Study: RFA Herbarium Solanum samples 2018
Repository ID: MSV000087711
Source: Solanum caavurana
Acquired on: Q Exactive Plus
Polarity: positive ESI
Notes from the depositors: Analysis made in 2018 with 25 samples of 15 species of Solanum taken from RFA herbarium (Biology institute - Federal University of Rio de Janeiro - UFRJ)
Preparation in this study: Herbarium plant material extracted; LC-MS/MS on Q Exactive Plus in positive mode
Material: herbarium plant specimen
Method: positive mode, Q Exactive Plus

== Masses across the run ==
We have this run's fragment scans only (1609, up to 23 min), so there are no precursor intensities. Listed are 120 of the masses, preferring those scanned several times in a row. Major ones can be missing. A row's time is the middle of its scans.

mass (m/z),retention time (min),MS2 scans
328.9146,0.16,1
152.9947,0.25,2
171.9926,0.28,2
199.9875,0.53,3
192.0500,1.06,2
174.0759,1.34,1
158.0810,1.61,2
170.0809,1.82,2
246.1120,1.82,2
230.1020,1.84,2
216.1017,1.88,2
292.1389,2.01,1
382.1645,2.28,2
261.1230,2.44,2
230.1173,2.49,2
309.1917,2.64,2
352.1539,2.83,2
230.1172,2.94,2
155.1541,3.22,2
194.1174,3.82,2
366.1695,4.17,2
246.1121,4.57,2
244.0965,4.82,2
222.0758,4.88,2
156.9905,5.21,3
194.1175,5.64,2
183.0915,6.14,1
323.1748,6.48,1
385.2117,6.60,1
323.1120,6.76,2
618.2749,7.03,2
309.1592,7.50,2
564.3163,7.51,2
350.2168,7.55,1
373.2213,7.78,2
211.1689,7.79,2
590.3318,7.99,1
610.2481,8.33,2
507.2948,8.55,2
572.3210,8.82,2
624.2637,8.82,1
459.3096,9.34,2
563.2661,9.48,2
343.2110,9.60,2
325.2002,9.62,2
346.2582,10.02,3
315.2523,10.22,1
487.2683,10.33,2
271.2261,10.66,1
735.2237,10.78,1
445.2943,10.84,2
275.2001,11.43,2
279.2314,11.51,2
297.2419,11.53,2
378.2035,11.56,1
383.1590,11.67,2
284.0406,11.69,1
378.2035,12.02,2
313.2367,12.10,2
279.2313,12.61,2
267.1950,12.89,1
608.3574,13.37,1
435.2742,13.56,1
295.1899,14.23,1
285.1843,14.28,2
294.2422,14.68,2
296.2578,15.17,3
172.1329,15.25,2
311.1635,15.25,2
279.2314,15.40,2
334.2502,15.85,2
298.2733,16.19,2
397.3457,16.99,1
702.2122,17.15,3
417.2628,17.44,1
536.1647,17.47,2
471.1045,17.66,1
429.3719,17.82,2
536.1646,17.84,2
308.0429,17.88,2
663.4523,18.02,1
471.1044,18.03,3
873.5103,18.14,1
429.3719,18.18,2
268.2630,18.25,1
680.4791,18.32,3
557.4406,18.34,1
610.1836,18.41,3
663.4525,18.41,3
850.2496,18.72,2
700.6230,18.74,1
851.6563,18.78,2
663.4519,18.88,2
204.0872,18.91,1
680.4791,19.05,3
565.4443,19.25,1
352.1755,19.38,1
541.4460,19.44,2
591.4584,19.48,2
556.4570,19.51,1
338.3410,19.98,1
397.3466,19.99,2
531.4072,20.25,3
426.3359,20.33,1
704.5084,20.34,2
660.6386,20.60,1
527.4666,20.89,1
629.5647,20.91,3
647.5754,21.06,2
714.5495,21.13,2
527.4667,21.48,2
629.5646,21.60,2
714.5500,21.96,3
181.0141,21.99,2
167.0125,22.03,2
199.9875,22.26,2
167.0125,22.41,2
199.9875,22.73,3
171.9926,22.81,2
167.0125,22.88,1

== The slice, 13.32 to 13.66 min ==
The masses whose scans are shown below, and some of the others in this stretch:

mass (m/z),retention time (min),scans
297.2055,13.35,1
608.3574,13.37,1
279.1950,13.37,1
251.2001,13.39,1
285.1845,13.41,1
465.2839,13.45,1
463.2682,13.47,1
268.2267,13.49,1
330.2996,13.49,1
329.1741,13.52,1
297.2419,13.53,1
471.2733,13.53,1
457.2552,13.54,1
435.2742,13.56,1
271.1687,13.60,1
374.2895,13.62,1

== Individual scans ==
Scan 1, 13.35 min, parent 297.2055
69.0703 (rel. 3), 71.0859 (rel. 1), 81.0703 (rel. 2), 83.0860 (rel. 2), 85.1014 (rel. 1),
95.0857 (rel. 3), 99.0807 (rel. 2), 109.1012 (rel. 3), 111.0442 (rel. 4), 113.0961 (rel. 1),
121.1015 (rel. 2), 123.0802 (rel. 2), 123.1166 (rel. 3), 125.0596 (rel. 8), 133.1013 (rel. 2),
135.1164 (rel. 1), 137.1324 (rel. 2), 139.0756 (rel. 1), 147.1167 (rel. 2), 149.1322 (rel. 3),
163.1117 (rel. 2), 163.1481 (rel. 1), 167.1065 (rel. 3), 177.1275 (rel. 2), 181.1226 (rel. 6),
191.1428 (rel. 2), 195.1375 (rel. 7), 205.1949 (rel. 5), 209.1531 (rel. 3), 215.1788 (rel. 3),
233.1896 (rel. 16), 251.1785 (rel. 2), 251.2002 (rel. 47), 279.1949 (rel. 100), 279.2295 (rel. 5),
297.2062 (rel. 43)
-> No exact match. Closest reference: a known compound, CC(C(=O)O)=C1CCC2(C)CCC(O)C(C)C2C1=O ([M+H]+ 267.1591), shifted by +30.0470 (+C2H6). Formula C17H28O4, [M+H]+. Treat the relationship as a lead only.
Peaks:
  69.0703 = C5H9+
  81.0703 = C6H9+
  83.0860 = C6H11+
  95.0857 = C7H11+
  99.0807 = C6H11O+
  109.1012 = C8H13+
  113.0961 = C7H13O+
  121.1015 = C9H13+
  123.0802 = C8H11O+
  123.1166 = C9H15+
  133.1013 = C10H13+
  135.1164 = C10H15+
  137.1324 = C10H17+
  147.1167 = C11H15+
  149.1322 = C11H17+
  163.1481 = C12H19+
  177.1275 = C12H17O+
  191.1428 = C13H19O+
  205.1949 = C15H25+ loss of C2H4O4
  215.1788 = C16H23+
  233.1896 = C16H25O+ loss of CH2O2 + H2O
  251.2002 = C16H27O2+ loss of CH2O2
  279.1949 = C17H27O3+ loss of H2O
  297.2062 = C17H29O4+ precursor

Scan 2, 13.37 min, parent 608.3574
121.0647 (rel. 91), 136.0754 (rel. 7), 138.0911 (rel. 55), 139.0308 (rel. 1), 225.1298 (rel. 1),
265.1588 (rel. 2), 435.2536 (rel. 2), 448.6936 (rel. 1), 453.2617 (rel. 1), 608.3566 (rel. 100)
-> Ranked ion formulas (unconfirmed): C36H50NO7+ 0.82. The first would be C36H49NO7 as [M+H]+. Under C36H50NO7+: peaks explained: 138.0911 C8H12NO+, 136.0754 C8H10NO+, 121.0647 C8H9O+. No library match.

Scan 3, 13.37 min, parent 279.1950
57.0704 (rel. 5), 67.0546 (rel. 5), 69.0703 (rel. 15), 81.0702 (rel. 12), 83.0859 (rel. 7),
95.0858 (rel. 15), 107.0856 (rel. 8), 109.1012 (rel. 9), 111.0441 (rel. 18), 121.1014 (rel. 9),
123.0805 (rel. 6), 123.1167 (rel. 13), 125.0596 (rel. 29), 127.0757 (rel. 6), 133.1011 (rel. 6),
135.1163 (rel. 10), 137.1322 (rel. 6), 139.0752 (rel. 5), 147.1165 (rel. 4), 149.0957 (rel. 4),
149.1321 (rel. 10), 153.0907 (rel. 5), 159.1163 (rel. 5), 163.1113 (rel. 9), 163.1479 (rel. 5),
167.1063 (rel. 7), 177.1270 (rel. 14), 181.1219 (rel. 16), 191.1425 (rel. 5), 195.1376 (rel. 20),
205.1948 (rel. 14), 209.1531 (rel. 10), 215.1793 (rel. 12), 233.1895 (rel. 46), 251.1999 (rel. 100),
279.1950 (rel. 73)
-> Elutes with scan 1, and the two masses fit one molecule, C17H28O4, as [M+H]+ there and [M+H-H2O]+ here. The ion is then C17H27O3+.
Peaks:
  57.0704 = C4H9+
  67.0546 = C5H7+
  69.0703 = C5H9+
  81.0702 = C6H9+
  83.0859 = C6H11+
  95.0858 = C7H11+
  107.0856 = C8H11+
  109.1012 = C8H13+
  111.0441 = C6H7O2+
  121.1014 = C9H13+
  123.0805 = C8H11O+
  123.1167 = C9H15+
  125.0596 = C7H9O2+
  127.0757 = C7H11O2+
  133.1011 = C10H13+
  135.1163 = C10H15+
  137.1322 = C10H17+
  139.0752 = C8H11O2+
  147.1165 = C11H15+
  149.1321 = C11H17+
  153.0907 = C9H13O2+
  159.1163 = C12H15+
  163.1113 = C11H15O+
  163.1479 = C12H19+
  167.1063 = C10H15O2+
  177.1270 = C12H17O+
  181.1219 = C11H17O2+ loss of C6H10O
  191.1425 = C13H19O+ loss of C4H8O2
  195.1376 = C12H19O2+ loss of C5H8O
  205.1948 = C15H25+ loss of C2H2O3
  209.1531 = C13H21O2+ loss of C4H6O
  215.1793 = C16H23+ loss of CH2O2 + H2O
  233.1895 = C16H25O+ loss of CH2O2
  251.1999 = C16H27O2+ loss of CO
  279.1950 = C17H27O3+ precursor

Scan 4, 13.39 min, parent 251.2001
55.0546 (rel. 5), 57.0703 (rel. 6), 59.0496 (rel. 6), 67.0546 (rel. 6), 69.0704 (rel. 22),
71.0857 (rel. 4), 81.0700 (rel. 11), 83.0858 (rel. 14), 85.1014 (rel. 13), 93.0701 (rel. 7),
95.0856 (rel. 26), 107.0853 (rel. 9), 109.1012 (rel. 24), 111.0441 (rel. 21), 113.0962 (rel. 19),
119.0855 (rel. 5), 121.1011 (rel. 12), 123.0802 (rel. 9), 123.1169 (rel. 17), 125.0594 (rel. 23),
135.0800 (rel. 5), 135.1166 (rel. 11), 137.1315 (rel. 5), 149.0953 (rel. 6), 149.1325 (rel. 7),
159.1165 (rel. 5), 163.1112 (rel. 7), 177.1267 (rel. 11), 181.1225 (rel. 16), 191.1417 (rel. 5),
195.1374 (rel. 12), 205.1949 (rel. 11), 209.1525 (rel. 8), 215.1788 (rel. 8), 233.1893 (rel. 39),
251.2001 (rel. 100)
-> Ion formula C16H27O2+; adduct and structure open. (p = 1.00).
Peaks:
  55.0546 = C4H7+
  57.0703 = C4H9+
  59.0496 = C3H7O+
  67.0546 = C5H7+
  69.0704 = C5H9+
  71.0857 = C5H11+
  81.0700 = C6H9+
  83.0858 = C6H11+
  85.1014 = C6H13+
  93.0701 = C7H9+
  95.0856 = C7H11+
  107.0853 = C8H11+
  109.1012 = C8H13+
  111.0441 = C6H7O2+
  113.0962 = C7H13O+
  119.0855 = C9H11+
  121.1011 = C9H13+
  123.0802 = C8H11O+
  123.1169 = C9H15+
  125.0594 = C7H9O2+
  135.0800 = C9H11O+
  135.1166 = C10H15+
  137.1315 = C10H17+
  149.0953 = C10H13O+
  149.1325 = C11H17+
  163.1112 = C11H15O+ loss of C5H12O
  177.1267 = C12H17O+ loss of C4H10O
  181.1225 = C11H17O2+ loss of C5H10
  195.1374 = C12H19O2+ loss of C4H8
  205.1949 = C15H25+ loss of CH2O2
  209.1525 = C13H21O2+ loss of C3H6
  215.1788 = C16H23+ loss of 2 H2O
  233.1893 = C16H25O+ loss of H2O
  251.2001 = C16H27O2+ precursor

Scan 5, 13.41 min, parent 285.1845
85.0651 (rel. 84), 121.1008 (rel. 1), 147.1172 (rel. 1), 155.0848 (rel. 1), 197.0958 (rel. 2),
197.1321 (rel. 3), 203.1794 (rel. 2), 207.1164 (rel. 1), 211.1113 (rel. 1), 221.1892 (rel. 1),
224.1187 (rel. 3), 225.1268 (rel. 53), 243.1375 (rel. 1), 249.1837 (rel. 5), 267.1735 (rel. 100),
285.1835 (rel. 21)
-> Ion formula C19H25O2+; adduct and structure open. (p = 1.00).
Peaks:
  85.0651 = C5H9O+
  225.1268 = C16H17O+ loss of C3H8O
  267.1735 = C19H23O+ loss of H2O
  285.1835 = C19H25O2+ precursor

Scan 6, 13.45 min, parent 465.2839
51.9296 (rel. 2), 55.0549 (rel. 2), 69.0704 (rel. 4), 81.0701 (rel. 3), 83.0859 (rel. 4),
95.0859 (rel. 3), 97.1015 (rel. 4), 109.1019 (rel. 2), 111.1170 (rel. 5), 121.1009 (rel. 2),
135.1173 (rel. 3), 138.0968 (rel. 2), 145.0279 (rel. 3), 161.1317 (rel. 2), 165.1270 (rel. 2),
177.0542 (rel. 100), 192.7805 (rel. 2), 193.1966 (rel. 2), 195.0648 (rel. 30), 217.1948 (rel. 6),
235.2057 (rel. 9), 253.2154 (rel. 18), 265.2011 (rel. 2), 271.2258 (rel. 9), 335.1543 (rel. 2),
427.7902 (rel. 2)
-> Likely formula C26H40O7 ([M+H]+, ion C26H41O7+). (p = 0.94).
Peaks:
  69.0704 = C5H9+
  97.1015 = C7H13+
  111.1170 = C8H15+
  177.0542 = C10H9O3+
  195.0648 = C10H11O4+
  217.1948 = C16H25+
  235.2057 = C16H27O+
  253.2154 = C16H29O2+
  271.2258 = C16H31O3+
Possible structures for C26H40O7 [M+H]+ (probability):
  COc1cc(C=CC(=O)OC(CCCCCCO)CCCCCCCCC(=O)O)ccc1O (in silico), p=0.09
  COc1cc(C=CC(=O)OCCCCCCC(O)CCCCCCCCC(=O)O)ccc1O (in silico), p=0.03
  not listed, p=0.88

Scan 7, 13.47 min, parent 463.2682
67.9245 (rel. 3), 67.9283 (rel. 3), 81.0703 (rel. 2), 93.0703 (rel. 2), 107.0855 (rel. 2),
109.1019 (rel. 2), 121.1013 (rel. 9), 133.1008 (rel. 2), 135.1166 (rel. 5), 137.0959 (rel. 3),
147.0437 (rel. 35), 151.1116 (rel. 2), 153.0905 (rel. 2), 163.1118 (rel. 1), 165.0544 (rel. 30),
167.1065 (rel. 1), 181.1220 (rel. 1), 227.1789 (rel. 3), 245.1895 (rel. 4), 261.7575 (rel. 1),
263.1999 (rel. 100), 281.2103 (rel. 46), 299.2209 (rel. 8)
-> Ranked ion formulas (unconfirmed): C26H39O7+ 0.84. The first would be C26H38O7 as [M+H]+. Under C26H39O7+: fragment formulas: 299.2209 C17H31O4+, 281.2103 C17H29O3+, 263.1999 C17H27O2+, 165.0544 C9H9O3+, 147.0437 C9H7O2+, 135.1166 C10H15+, 121.1013 C9H13+. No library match.

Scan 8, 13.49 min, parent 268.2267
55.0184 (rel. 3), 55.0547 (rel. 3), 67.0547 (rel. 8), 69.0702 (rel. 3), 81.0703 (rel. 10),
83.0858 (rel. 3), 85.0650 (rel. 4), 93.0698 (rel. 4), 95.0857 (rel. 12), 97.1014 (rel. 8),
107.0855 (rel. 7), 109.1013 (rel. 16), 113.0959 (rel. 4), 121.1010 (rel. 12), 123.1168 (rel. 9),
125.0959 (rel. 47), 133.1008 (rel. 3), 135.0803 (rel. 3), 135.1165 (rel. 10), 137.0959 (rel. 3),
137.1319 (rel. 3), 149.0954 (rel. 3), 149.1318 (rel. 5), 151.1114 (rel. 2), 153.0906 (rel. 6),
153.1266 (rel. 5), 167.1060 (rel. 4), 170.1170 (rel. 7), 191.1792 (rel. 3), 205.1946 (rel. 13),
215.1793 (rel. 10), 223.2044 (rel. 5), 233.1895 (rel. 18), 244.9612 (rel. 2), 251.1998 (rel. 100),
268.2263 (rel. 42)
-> Ion formula C16H30NO2+; adduct and structure open. (p = 0.99).
Peaks:
  67.0547 = C5H7+
  81.0703 = C6H9+
  85.0650 = C5H9O+
  93.0698 = C7H9+
  95.0857 = C7H11+
  97.1014 = C7H13+
  107.0855 = C8H11+
  109.1013 = C8H13+
  113.0959 = C7H13O+
  121.1010 = C9H13+
  123.1168 = C9H15+
  125.0959 = C8H13O+
  135.1165 = C10H15+
  149.1318 = C11H17+
  153.0906 = C9H13O2+
  153.1266 = C10H17O+
  170.1170 = C9H16NO2+ loss of C7H14
  205.1946 = C15H25+ loss of CH5NO2
  215.1793 = C16H23+ loss of 2 H2O + NH3
  223.2044 = C15H27O+ loss of CH3NO
  233.1895 = C16H25O+ loss of H2O + NH3
  251.1998 = C16H27O2+ loss of NH3
  268.2263 = C16H30NO2+ precursor

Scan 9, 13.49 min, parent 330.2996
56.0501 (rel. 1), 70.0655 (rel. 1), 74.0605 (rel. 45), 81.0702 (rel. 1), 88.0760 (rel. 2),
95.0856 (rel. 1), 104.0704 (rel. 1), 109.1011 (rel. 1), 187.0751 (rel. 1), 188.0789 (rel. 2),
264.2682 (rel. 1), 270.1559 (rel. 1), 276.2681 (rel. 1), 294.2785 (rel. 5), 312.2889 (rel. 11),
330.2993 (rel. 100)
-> Ion formula C19H40NO3+; adduct and structure open. (p = 1.00).
Peaks:
  74.0605 = C3H8NO+
  88.0760 = C4H10NO+
  294.2785 = C19H36NO+ loss of 2 H2O
  312.2889 = C19H38NO2+ loss of H2O
  330.2993 = C19H40NO3+ precursor

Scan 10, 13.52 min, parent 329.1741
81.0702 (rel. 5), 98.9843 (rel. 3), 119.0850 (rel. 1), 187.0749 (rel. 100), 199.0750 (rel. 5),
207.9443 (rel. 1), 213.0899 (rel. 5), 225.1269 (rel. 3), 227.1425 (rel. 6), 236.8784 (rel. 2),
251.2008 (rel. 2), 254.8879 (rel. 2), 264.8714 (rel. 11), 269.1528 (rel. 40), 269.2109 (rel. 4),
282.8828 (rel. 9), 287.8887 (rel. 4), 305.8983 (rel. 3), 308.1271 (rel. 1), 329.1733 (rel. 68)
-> [M+H]+ of C20H24O4; a weak lead is COC(=O)C1(C)CCCC2(C)c3ccc(C(C)=O)cc3C(=O)CC12 or something close to it. (p = 0.51).
Peaks:
  81.0702 = C6H9+
  187.0749 = C12H11O2+
  199.0750 = C13H11O2+
  213.0899 = C14H13O2+
  227.1425 = C16H19O+
  269.1528 = C18H21O2+ loss of C2H4O2
  329.1733 = C20H25O4+ precursor
Possible structures for C20H24O4 [M+H]+ (probability):
  COC(=O)C1(C)CCCC2(C)c3ccc(C(C)=O)cc3C(=O)CC12, p=0.41
  COc1ccc2c(c1)C1(C)CCCC(C)(COC(C)=O)C1=CC2=O, p=0.04
  not listed, p=0.55

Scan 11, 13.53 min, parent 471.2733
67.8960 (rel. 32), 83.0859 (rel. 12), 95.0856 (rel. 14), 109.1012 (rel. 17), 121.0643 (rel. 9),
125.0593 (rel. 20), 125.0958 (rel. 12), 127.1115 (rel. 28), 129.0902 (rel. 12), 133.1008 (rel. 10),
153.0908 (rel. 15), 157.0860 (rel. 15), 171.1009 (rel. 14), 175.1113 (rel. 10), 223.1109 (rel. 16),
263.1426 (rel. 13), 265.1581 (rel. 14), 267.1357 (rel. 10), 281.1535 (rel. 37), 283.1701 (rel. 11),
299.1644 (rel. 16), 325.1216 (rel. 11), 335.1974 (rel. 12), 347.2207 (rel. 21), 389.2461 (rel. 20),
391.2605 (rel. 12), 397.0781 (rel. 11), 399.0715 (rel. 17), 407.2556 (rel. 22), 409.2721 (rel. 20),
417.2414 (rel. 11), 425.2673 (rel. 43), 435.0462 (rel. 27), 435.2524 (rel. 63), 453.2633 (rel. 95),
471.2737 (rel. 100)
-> Ion formula C28H39O6+; adduct and structure open. (p = 1.00).
Peaks:
  83.0859 = C6H11+
  95.0856 = C7H11+
  109.1012 = C8H13+
  121.0643 = C8H9O+
  125.0593 = C7H9O2+
  125.0958 = C8H13O+
  127.1115 = C8H15O+
  129.0902 = C7H13O2+
  133.1008 = C10H13+
  153.0908 = C9H13O2+
  157.0860 = C8H13O3+
  171.1009 = C9H15O3+
  175.1113 = C12H15O+
  223.1109 = C16H15O+
  263.1426 = C19H19O+
  265.1581 = C19H21O+
  281.1535 = C19H21O2+
  299.1644 = C19H23O3+
  347.2207 = C21H31O4+
  389.2461 = C27H33O2+
  409.2721 = C27H37O3+ loss of CH2O3
  417.2414 = C28H33O3+ loss of 3 H2O
  425.2673 = C27H37O4+ loss of CH2O2
  435.2524 = C28H35O4+ loss of 2 H2O
  453.2633 = C28H37O5+ loss of H2O
  471.2737 = C28H39O6+ precursor

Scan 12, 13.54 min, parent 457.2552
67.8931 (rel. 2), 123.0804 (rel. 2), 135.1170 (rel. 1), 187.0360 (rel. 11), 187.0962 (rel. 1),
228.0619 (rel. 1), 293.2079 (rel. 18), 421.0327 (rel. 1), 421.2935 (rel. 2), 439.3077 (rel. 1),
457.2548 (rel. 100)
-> Likely formula C25H38O6 ([M+Na]+, ion C25H38NaO6+). (p = 0.96).
Peaks:
  123.0804 = C8H11O+
  187.0360 = C9H8NaO3+
  187.0962 = C9H15O4+
  293.2079 = C16H30NaO3+
  457.2548 = C25H38NaO6+ precursor

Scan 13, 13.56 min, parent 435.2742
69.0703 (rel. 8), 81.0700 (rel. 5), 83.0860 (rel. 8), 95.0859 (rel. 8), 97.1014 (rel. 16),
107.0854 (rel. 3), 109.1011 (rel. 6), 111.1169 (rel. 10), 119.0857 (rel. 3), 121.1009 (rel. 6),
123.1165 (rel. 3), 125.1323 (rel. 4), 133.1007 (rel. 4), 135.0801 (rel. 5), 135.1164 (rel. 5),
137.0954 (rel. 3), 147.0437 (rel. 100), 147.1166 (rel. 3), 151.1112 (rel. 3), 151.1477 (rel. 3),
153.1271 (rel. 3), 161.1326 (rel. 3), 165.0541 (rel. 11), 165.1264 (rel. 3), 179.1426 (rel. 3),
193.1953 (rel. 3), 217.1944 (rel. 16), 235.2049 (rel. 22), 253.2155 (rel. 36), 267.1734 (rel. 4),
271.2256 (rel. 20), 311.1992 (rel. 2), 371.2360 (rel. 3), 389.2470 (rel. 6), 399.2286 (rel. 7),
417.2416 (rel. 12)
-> Comes out with scan 12, and the two masses fit one molecule, C25H38O6, as [M+Na]+ there and [M+H]+ here. That would make the ion C25H39O6+.
Peaks:
  69.0703 = C5H9+
  81.0700 = C6H9+
  83.0860 = C6H11+
  95.0859 = C7H11+
  97.1014 = C7H13+
  109.1011 = C8H13+
  111.1169 = C8H15+
  121.1009 = C9H13+
  133.1007 = C10H13+
  135.0801 = C9H11O+
  135.1164 = C10H15+
  147.0437 = C9H7O2+
  165.0541 = C9H9O3+
  217.1944 = C16H25+
  235.2049 = C16H27O+
  253.2155 = C16H29O2+
  271.2256 = C16H31O3+

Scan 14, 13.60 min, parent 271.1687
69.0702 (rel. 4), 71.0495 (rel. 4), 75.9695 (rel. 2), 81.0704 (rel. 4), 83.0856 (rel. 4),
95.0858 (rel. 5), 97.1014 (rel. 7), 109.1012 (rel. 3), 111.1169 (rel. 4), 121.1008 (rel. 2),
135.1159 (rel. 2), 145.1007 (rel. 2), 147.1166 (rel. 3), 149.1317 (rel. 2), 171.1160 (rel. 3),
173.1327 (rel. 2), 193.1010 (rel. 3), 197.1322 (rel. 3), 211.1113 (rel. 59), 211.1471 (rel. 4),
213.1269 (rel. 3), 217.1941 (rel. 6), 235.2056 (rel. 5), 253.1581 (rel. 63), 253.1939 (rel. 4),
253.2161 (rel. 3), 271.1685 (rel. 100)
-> Ion formula C18H23O2+; adduct and structure open. (p = 1.00).
Peaks:
  69.0702 = C5H9+
  71.0495 = C4H7O+
  81.0704 = C6H9+
  83.0856 = C6H11+
  95.0858 = C7H11+
  97.1014 = C7H13+
  109.1012 = C8H13+
  111.1169 = C8H15+
  147.1166 = C11H15+
  171.1160 = C13H15+
  193.1010 = C15H13+
  197.1322 = C15H17+ loss of C3H6O2
  211.1113 = C15H15O+ loss of C3H8O
  211.1471 = C16H19+ loss of C2H4O2
  213.1269 = C15H17O+ loss of C3H6O
  253.1581 = C18H21O+ loss of H2O
  271.1685 = C18H23O2+ precursor

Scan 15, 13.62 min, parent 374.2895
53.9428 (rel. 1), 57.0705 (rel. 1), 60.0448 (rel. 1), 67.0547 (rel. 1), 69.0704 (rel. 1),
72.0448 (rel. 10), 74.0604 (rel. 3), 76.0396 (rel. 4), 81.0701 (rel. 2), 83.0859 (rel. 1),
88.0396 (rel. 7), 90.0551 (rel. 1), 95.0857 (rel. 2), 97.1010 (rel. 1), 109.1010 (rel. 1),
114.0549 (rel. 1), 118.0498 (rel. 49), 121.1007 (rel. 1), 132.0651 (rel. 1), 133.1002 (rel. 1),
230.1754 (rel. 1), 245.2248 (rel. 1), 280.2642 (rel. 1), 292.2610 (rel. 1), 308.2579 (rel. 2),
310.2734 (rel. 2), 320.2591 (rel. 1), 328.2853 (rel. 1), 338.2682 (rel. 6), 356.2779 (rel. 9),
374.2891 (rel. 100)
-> Likely formula C20H39NO5 ([M+H]+, ion C20H40NO5+). (p = 0.89).
Peaks:
  72.0448 = C3H6NO+
  74.0604 = C3H8NO+
  76.0396 = C2H6NO2+
  88.0396 = C3H6NO2+
  118.0498 = C4H8NO3+
  308.2579 = C19H34NO2+
  310.2734 = C19H36NO2+ loss of CH2O2 + H2O
  338.2682 = C20H36NO3+ loss of 2 H2O
  374.2891 = C20H40NO5+ precursor

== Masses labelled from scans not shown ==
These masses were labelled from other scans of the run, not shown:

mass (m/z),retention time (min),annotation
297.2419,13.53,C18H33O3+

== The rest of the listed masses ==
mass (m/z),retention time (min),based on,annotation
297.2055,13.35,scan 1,probably C17H28O4 [M+H]+
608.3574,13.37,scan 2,no label
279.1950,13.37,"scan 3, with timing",probably [M+H-H2O]+ of the molecule that gives 297.2055 (C17H28O4)
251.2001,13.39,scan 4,C16H27O2+
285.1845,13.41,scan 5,C19H25O2+
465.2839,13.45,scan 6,probably C26H40O7 [M+H]+
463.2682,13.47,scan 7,no label
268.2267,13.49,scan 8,C16H30NO2+
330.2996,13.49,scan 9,C19H40NO3+
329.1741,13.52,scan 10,"tentatively COC(=O)C1(C)CCCC2(C)c3ccc(C(C)=O)cc3C(=O)CC12 or an isomer, C20H24O4 [M+H]+"
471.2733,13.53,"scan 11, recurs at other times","C28H39O6+ (perhaps background, or a peak's tail)"
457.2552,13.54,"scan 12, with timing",probably [M+Na]+ of the molecule that gives 435.2742 (C25H38O6)
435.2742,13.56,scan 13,probably C25H38O6 [M+H]+
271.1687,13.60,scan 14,C18H23O2+
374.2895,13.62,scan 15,probably C20H39NO5 [M+H]+

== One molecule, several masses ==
- At 13.35 min, 2 masses probably come from one molecule, C17H28O4: 297.2055 [M+H]+ and 279.1950 [M+H-H2O]+.
- At 13.56 min, 2 masses probably come from one molecule, C25H38O6: 435.2742 [M+H]+ and 457.2552 [M+Na]+.